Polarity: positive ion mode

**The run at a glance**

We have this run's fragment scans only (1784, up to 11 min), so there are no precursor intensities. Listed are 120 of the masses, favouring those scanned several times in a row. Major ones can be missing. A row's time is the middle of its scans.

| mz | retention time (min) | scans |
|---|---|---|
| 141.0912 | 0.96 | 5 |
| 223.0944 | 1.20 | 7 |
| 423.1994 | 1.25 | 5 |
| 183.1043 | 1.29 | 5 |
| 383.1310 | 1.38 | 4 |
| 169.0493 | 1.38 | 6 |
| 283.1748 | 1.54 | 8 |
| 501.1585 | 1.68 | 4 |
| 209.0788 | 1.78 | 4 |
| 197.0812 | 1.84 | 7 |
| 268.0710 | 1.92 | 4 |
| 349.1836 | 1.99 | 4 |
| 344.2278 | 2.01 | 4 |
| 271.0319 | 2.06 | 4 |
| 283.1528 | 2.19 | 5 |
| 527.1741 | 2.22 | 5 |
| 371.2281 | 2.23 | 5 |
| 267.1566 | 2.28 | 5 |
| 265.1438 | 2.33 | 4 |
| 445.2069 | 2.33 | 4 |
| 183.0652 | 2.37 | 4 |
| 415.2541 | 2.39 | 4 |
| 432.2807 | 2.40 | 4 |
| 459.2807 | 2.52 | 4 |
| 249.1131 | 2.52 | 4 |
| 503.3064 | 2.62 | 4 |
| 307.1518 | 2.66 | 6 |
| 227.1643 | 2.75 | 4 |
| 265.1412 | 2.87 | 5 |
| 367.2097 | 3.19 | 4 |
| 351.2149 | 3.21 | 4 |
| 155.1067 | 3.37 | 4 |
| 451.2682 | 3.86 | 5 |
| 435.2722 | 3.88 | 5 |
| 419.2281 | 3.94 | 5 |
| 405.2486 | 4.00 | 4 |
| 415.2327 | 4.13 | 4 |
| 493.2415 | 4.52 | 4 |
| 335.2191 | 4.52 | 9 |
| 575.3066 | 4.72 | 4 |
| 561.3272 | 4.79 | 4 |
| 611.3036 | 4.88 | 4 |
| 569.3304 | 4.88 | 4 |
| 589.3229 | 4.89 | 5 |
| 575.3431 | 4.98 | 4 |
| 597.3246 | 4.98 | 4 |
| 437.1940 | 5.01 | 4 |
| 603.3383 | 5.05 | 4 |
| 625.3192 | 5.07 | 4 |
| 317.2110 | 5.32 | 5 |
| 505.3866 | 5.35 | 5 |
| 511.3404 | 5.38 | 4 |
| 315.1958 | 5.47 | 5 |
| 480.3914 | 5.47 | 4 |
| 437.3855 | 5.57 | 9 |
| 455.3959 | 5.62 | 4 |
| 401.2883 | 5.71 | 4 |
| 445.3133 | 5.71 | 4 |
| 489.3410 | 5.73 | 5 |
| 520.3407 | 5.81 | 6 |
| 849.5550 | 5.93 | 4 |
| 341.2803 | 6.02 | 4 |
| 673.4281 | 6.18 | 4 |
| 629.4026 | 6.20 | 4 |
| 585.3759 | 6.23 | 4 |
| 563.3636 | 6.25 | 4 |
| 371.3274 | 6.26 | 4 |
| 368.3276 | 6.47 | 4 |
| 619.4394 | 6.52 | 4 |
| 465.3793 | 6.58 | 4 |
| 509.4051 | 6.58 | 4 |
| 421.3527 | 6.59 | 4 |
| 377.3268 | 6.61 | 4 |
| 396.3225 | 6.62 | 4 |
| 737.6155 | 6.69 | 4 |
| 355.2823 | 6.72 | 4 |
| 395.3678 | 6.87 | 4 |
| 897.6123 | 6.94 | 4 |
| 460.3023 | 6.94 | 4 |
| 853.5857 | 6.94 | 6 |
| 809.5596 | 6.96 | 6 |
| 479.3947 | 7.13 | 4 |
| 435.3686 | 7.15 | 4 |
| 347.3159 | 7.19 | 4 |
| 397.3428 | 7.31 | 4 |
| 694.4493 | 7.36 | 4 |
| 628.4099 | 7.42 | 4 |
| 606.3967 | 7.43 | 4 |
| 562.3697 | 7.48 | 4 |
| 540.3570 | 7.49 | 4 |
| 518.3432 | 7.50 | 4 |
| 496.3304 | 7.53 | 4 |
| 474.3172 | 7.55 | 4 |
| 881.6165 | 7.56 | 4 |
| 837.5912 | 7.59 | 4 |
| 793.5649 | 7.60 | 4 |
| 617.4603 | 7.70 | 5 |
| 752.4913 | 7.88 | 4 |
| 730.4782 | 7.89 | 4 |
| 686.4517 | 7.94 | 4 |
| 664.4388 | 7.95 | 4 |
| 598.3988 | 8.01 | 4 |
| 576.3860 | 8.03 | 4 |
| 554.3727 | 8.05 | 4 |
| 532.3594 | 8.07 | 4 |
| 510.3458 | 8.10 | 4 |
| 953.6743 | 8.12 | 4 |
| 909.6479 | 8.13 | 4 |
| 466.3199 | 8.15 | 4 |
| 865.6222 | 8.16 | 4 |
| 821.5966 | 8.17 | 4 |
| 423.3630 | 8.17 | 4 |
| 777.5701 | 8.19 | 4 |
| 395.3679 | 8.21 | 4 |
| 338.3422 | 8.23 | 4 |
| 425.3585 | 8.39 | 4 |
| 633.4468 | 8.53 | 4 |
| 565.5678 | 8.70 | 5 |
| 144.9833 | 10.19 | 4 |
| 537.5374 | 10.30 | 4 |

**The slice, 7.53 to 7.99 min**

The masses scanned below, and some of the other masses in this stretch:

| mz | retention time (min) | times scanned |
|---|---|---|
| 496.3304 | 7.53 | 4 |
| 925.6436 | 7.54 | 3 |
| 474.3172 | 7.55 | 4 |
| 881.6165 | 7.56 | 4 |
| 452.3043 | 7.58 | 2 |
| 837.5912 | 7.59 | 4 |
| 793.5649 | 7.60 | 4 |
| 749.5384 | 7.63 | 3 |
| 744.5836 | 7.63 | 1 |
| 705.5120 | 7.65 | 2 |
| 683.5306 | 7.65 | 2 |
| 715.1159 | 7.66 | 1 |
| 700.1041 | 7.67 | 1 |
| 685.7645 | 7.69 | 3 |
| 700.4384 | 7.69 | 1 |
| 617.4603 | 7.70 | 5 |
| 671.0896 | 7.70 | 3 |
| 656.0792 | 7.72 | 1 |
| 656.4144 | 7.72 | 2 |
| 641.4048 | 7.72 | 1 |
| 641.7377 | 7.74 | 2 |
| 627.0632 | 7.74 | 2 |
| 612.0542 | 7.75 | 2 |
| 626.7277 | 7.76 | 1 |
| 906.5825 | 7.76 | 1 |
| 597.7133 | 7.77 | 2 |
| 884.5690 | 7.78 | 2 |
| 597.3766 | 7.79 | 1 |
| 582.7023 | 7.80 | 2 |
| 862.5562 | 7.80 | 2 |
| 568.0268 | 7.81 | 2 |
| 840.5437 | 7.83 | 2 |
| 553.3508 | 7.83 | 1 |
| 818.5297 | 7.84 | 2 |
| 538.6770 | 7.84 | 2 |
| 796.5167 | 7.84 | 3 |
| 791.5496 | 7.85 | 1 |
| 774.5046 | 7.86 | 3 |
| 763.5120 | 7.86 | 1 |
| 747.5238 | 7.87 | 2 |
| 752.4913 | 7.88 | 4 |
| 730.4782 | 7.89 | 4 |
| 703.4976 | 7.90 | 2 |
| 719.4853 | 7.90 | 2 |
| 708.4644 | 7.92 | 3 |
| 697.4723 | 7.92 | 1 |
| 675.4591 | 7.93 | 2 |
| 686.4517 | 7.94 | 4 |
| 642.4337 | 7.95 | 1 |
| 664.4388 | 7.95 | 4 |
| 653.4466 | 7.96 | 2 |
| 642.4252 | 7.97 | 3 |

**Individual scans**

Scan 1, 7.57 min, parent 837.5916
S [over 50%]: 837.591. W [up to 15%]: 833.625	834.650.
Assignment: Ion formula probably C42H86NaO14+. Another ion of the same compound would help confirm this.

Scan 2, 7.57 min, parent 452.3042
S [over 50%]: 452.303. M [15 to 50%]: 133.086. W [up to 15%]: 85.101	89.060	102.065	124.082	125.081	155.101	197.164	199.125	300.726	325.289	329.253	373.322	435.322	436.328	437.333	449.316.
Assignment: Low-mass fragments fit 133.086 C6H13O3+, 89.060 C4H9O2+, 85.101 C6H13+. Possible markers: 133.086 (polyethylene glycol unit), 89.060 (polyethylene glycol unit). No formula scored well. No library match.

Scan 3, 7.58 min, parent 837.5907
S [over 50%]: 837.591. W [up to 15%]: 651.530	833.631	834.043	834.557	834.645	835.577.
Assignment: Ion formula probably C42H86NaO14+. Another ion of the same compound would help confirm this.

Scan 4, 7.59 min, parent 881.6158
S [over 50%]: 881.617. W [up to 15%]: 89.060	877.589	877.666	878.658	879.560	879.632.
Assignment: Ion formula probably C44H90NaO15+. Another ion of the same compound would help confirm this.

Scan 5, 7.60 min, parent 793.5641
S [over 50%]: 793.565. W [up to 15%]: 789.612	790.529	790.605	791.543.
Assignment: Ion formula probably C40H82NaO13+. Another ion of the same compound would help confirm this.

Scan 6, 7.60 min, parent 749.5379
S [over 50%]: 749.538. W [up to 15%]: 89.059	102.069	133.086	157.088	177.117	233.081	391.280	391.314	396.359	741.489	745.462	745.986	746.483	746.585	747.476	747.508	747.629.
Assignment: Ion formula probably C38H78NaO12+. Another ion of the same compound would help confirm this.

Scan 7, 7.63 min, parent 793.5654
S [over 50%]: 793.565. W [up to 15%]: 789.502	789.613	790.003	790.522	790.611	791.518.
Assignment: Ion formula probably C40H82NaO13+. Another ion of the same compound would help confirm this.

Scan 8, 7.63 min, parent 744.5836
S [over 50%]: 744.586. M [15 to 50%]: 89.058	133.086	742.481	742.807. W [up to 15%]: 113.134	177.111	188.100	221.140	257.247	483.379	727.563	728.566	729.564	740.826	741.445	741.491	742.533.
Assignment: Ion formula probably C38H82NO12+.

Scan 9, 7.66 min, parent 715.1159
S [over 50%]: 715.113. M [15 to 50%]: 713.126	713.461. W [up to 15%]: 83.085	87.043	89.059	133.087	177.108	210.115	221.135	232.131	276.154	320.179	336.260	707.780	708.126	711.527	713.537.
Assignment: Low-mass fragments fit 89.059 C4H9O2+, 87.043 C4H7O2+, 83.085 C6H11+. Possible markers: 89.059 (polyethylene glycol unit). No formula scored well. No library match.

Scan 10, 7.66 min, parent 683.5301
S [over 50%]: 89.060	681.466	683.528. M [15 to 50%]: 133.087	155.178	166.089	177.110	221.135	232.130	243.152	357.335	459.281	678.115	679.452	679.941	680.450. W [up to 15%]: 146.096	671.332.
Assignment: Ion C36H75O11+, likely [M+H]+ of C36H74O11; structure open.

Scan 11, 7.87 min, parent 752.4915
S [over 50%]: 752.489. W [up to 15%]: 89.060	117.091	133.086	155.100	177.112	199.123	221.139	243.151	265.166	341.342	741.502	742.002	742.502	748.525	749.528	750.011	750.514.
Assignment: Low-mass fragments fit 133.086 C6H13O3+, 117.091 C6H13O2+, 89.060 C4H9O2+. Possible markers: 133.086 (polyethylene glycol unit), 89.060 (polyethylene glycol unit). No formula scored well. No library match.

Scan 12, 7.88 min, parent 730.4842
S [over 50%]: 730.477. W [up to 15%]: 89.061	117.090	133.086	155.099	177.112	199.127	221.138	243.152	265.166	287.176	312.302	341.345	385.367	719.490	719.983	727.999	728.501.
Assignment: Low-mass fragments fit 133.086 C6H13O3+. Possible markers: 133.086 (polyethylene glycol unit). No formula scored well. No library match.

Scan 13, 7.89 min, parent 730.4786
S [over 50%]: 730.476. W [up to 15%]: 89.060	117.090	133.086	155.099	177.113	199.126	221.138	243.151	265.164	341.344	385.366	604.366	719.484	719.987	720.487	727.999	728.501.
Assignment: Low-mass fragments fit 133.086 C6H13O3+, 89.060 C4H9O2+. Possible markers: 133.086 (polyethylene glycol unit), 89.060 (polyethylene glycol unit). No formula scored well. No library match.

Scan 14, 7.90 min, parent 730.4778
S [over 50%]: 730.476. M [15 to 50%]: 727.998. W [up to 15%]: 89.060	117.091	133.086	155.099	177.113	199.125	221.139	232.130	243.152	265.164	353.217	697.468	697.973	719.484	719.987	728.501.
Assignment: Low-mass fragments fit 133.086 C6H13O3+, 89.060 C4H9O2+. Possible markers: 133.086 (polyethylene glycol unit). No formula scored well. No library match.

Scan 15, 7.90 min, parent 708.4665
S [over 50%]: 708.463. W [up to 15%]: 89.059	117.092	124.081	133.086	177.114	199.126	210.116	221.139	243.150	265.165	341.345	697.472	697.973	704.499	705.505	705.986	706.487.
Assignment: Low-mass fragments fit 133.086 C6H13O3+, 89.059 C4H9O2+. Possible markers: 133.086 (polyethylene glycol unit), 89.059 (polyethylene glycol unit). No formula scored well. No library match.

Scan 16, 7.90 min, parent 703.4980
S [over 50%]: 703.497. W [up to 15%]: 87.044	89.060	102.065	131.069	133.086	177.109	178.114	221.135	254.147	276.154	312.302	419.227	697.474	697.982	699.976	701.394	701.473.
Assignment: Ion formula probably C36H72NaO11+. This scan alone may not settle the call.

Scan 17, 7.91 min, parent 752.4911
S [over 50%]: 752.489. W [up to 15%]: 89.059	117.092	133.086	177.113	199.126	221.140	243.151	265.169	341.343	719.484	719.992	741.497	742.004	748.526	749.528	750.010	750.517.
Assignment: Low-mass fragments fit 133.086 C6H13O3+, 89.059 C4H9O2+. Possible markers: 133.086 (polyethylene glycol unit), 89.059 (polyethylene glycol unit). No formula scored well. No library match.

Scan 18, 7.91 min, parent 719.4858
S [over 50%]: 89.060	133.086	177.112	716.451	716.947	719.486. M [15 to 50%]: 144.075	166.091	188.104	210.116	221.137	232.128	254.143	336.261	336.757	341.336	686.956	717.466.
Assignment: Low-mass fragments fit 133.086 C6H13O3+, 89.060 C4H9O2+. Possible markers: 133.086 (polyethylene glycol unit), 89.060 (polyethylene glycol unit). No formula scored well. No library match.

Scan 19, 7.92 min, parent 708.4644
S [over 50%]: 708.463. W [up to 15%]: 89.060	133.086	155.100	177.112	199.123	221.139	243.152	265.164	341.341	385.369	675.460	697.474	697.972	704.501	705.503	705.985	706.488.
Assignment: Low-mass fragments fit 133.086 C6H13O3+, 89.060 C4H9O2+. Possible markers: 133.086 (polyethylene glycol unit), 89.060 (polyethylene glycol unit). No formula scored well. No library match.

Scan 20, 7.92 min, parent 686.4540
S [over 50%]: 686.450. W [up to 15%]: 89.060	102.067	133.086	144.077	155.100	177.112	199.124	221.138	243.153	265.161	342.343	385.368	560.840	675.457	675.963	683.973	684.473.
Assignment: Low-mass fragments fit 133.086 C6H13O3+, 89.060 C4H9O2+. Possible markers: 133.086 (polyethylene glycol unit), 89.060 (polyethylene glycol unit). No formula scored well. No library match.

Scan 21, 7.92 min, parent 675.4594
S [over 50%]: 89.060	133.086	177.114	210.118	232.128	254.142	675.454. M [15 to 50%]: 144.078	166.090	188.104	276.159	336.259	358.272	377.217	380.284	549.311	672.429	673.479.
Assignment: Low-mass fragments fit 133.086 C6H13O3+, 89.060 C4H9O2+. Possible markers: 133.086 (polyethylene glycol unit), 89.060 (polyethylene glycol unit). No formula scored well. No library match.

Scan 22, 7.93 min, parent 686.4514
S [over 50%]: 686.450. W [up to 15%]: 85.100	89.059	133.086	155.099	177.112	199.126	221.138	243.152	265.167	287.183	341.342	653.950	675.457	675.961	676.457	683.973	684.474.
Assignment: Low-mass fragments fit 133.086 C6H13O3+, 89.059 C4H9O2+. Possible markers: 133.086 (polyethylene glycol unit), 89.059 (polyethylene glycol unit). No formula scored well. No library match.

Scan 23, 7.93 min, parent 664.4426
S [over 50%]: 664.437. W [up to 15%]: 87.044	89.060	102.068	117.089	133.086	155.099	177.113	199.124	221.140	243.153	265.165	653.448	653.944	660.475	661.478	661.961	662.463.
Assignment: Low-mass fragments fit 133.086 C6H13O3+, 89.060 C4H9O2+, 87.044 C4H7O2+. Possible markers: 133.086 (polyethylene glycol unit), 89.060 (polyethylene glycol unit). No formula scored well. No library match.

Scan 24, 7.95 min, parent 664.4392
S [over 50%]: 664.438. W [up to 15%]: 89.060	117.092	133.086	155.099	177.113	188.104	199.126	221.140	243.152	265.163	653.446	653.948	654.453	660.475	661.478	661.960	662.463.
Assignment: Low-mass fragments fit 133.086 C6H13O3+, 89.060 C4H9O2+. Possible markers: 133.086 (polyethylene glycol unit), 89.060 (polyethylene glycol unit). No formula scored well. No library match.

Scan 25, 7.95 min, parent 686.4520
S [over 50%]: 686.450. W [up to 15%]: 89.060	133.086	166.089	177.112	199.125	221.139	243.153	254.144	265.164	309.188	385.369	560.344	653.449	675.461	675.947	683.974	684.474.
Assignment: Low-mass fragments fit 133.086 C6H13O3+, 89.060 C4H9O2+. Possible markers: 133.086 (polyethylene glycol unit), 89.060 (polyethylene glycol unit). No formula scored well. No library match.

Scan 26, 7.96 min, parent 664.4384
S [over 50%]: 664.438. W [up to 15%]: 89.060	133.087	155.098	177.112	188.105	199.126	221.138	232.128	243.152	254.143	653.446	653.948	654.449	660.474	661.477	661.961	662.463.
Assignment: Low-mass fragments fit 89.060 C4H9O2+. Possible markers: 89.060 (polyethylene glycol unit). No formula scored well. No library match.

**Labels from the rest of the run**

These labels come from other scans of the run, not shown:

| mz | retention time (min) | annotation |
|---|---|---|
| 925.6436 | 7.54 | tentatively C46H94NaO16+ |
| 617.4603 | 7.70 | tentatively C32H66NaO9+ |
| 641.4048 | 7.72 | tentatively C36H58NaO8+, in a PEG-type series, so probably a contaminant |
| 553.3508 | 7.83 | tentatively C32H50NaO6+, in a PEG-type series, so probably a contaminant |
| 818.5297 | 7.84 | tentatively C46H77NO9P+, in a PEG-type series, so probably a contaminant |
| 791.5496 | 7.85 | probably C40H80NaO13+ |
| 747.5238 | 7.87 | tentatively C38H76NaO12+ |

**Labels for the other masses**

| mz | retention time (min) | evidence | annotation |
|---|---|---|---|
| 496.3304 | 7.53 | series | probably an ethoxylated polymer, in a series with steps of C2H4O |
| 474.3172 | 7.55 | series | probably an ethoxylated polymer, in a series with steps of C2H4O |
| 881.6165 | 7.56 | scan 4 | tentatively C44H90NaO15+ |
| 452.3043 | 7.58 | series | probably an ethoxylated polymer, in a series with steps of C2H4O |
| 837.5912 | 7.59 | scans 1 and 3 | tentatively C42H86NaO14+ |
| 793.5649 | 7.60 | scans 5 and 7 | tentatively C40H82NaO13+ |
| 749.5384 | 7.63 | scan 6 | tentatively C38H78NaO12+ |
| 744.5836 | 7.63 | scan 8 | tentatively C38H82NO12+ |
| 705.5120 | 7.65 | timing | probably [M+Na]+ of the molecule that gives 683.5306 (C36H74O11) |
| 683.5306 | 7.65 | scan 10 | probably C36H74O11 [M+H]+ |
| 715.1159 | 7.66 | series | probably an ethoxylated polymer, in a series with steps of C2H4O |
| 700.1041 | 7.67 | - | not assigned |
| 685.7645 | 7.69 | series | probably an ethoxylated polymer, in a series with steps of C2H4O |
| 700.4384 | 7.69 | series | probably an ethoxylated polymer, in a series with steps of C2H4O |
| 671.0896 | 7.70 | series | probably an ethoxylated polymer, in a series with steps of C2H4O |
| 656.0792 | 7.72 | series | probably an ethoxylated polymer, in a series with steps of C2H4O |
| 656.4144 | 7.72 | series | probably an ethoxylated polymer, in a series with steps of C2H4O |
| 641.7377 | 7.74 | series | probably an ethoxylated polymer, in a series with steps of C2H4O |
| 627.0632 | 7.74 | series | probably an ethoxylated polymer, in a series with steps of C2H4O |
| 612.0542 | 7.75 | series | probably an ethoxylated polymer, in a series with steps of C2H4O |
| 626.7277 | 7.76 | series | probably an ethoxylated polymer, in a series with steps of C2H4O |
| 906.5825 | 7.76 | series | probably an ethoxylated polymer, in a series with steps of C2H4O |
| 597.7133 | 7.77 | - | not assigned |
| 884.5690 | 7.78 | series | probably an ethoxylated polymer, in a series with steps of C2H4O |
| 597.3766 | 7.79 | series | probably an ethoxylated polymer, in a series with steps of C2H4O |
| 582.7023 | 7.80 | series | probably an ethoxylated polymer, in a series with steps of C2H4O |
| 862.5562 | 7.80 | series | probably an ethoxylated polymer, in a series with steps of C2H4O |
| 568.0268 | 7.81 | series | probably an ethoxylated polymer, in a series with steps of C2H4O |
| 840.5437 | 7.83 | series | probably an ethoxylated polymer, in a series with steps of C2H4O |
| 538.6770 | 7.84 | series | probably an ethoxylated polymer, in a series with steps of C2H4O |
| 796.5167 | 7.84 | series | probably an ethoxylated polymer, in a series with steps of C2H4O |
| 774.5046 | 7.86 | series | probably an ethoxylated polymer, in a series with steps of C2H4O |
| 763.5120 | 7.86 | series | probably an ethoxylated polymer, in a series with steps of C2H4O |
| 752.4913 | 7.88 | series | probably an ethoxylated polymer, in a series with steps of C2H4O |
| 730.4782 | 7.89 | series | probably an ethoxylated polymer, in a series with steps of C2H4O |
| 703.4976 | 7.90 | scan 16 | tentatively C36H72NaO11+ |
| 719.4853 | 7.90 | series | probably an ethoxylated polymer, in a series with steps of C2H4O |
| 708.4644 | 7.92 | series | probably an ethoxylated polymer, in a series with steps of C2H4O |
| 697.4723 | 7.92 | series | probably an ethoxylated polymer, in a series with steps of C2H4O |
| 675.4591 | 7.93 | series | probably an ethoxylated polymer, in a series with steps of C2H4O |
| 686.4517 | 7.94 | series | probably an ethoxylated polymer, in a series with steps of C2H4O |
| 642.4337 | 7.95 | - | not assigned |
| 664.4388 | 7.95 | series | probably an ethoxylated polymer, in a series with steps of C2H4O |
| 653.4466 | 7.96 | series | probably an ethoxylated polymer, in a series with steps of C2H4O |
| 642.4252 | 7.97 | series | probably an ethoxylated polymer, in a series with steps of C2H4O |

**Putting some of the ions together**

- At 7.65 min, 2 masses probably come from one molecule, C36H74O11: 683.5306 [M+H]+ and 705.5120 [M+Na]+.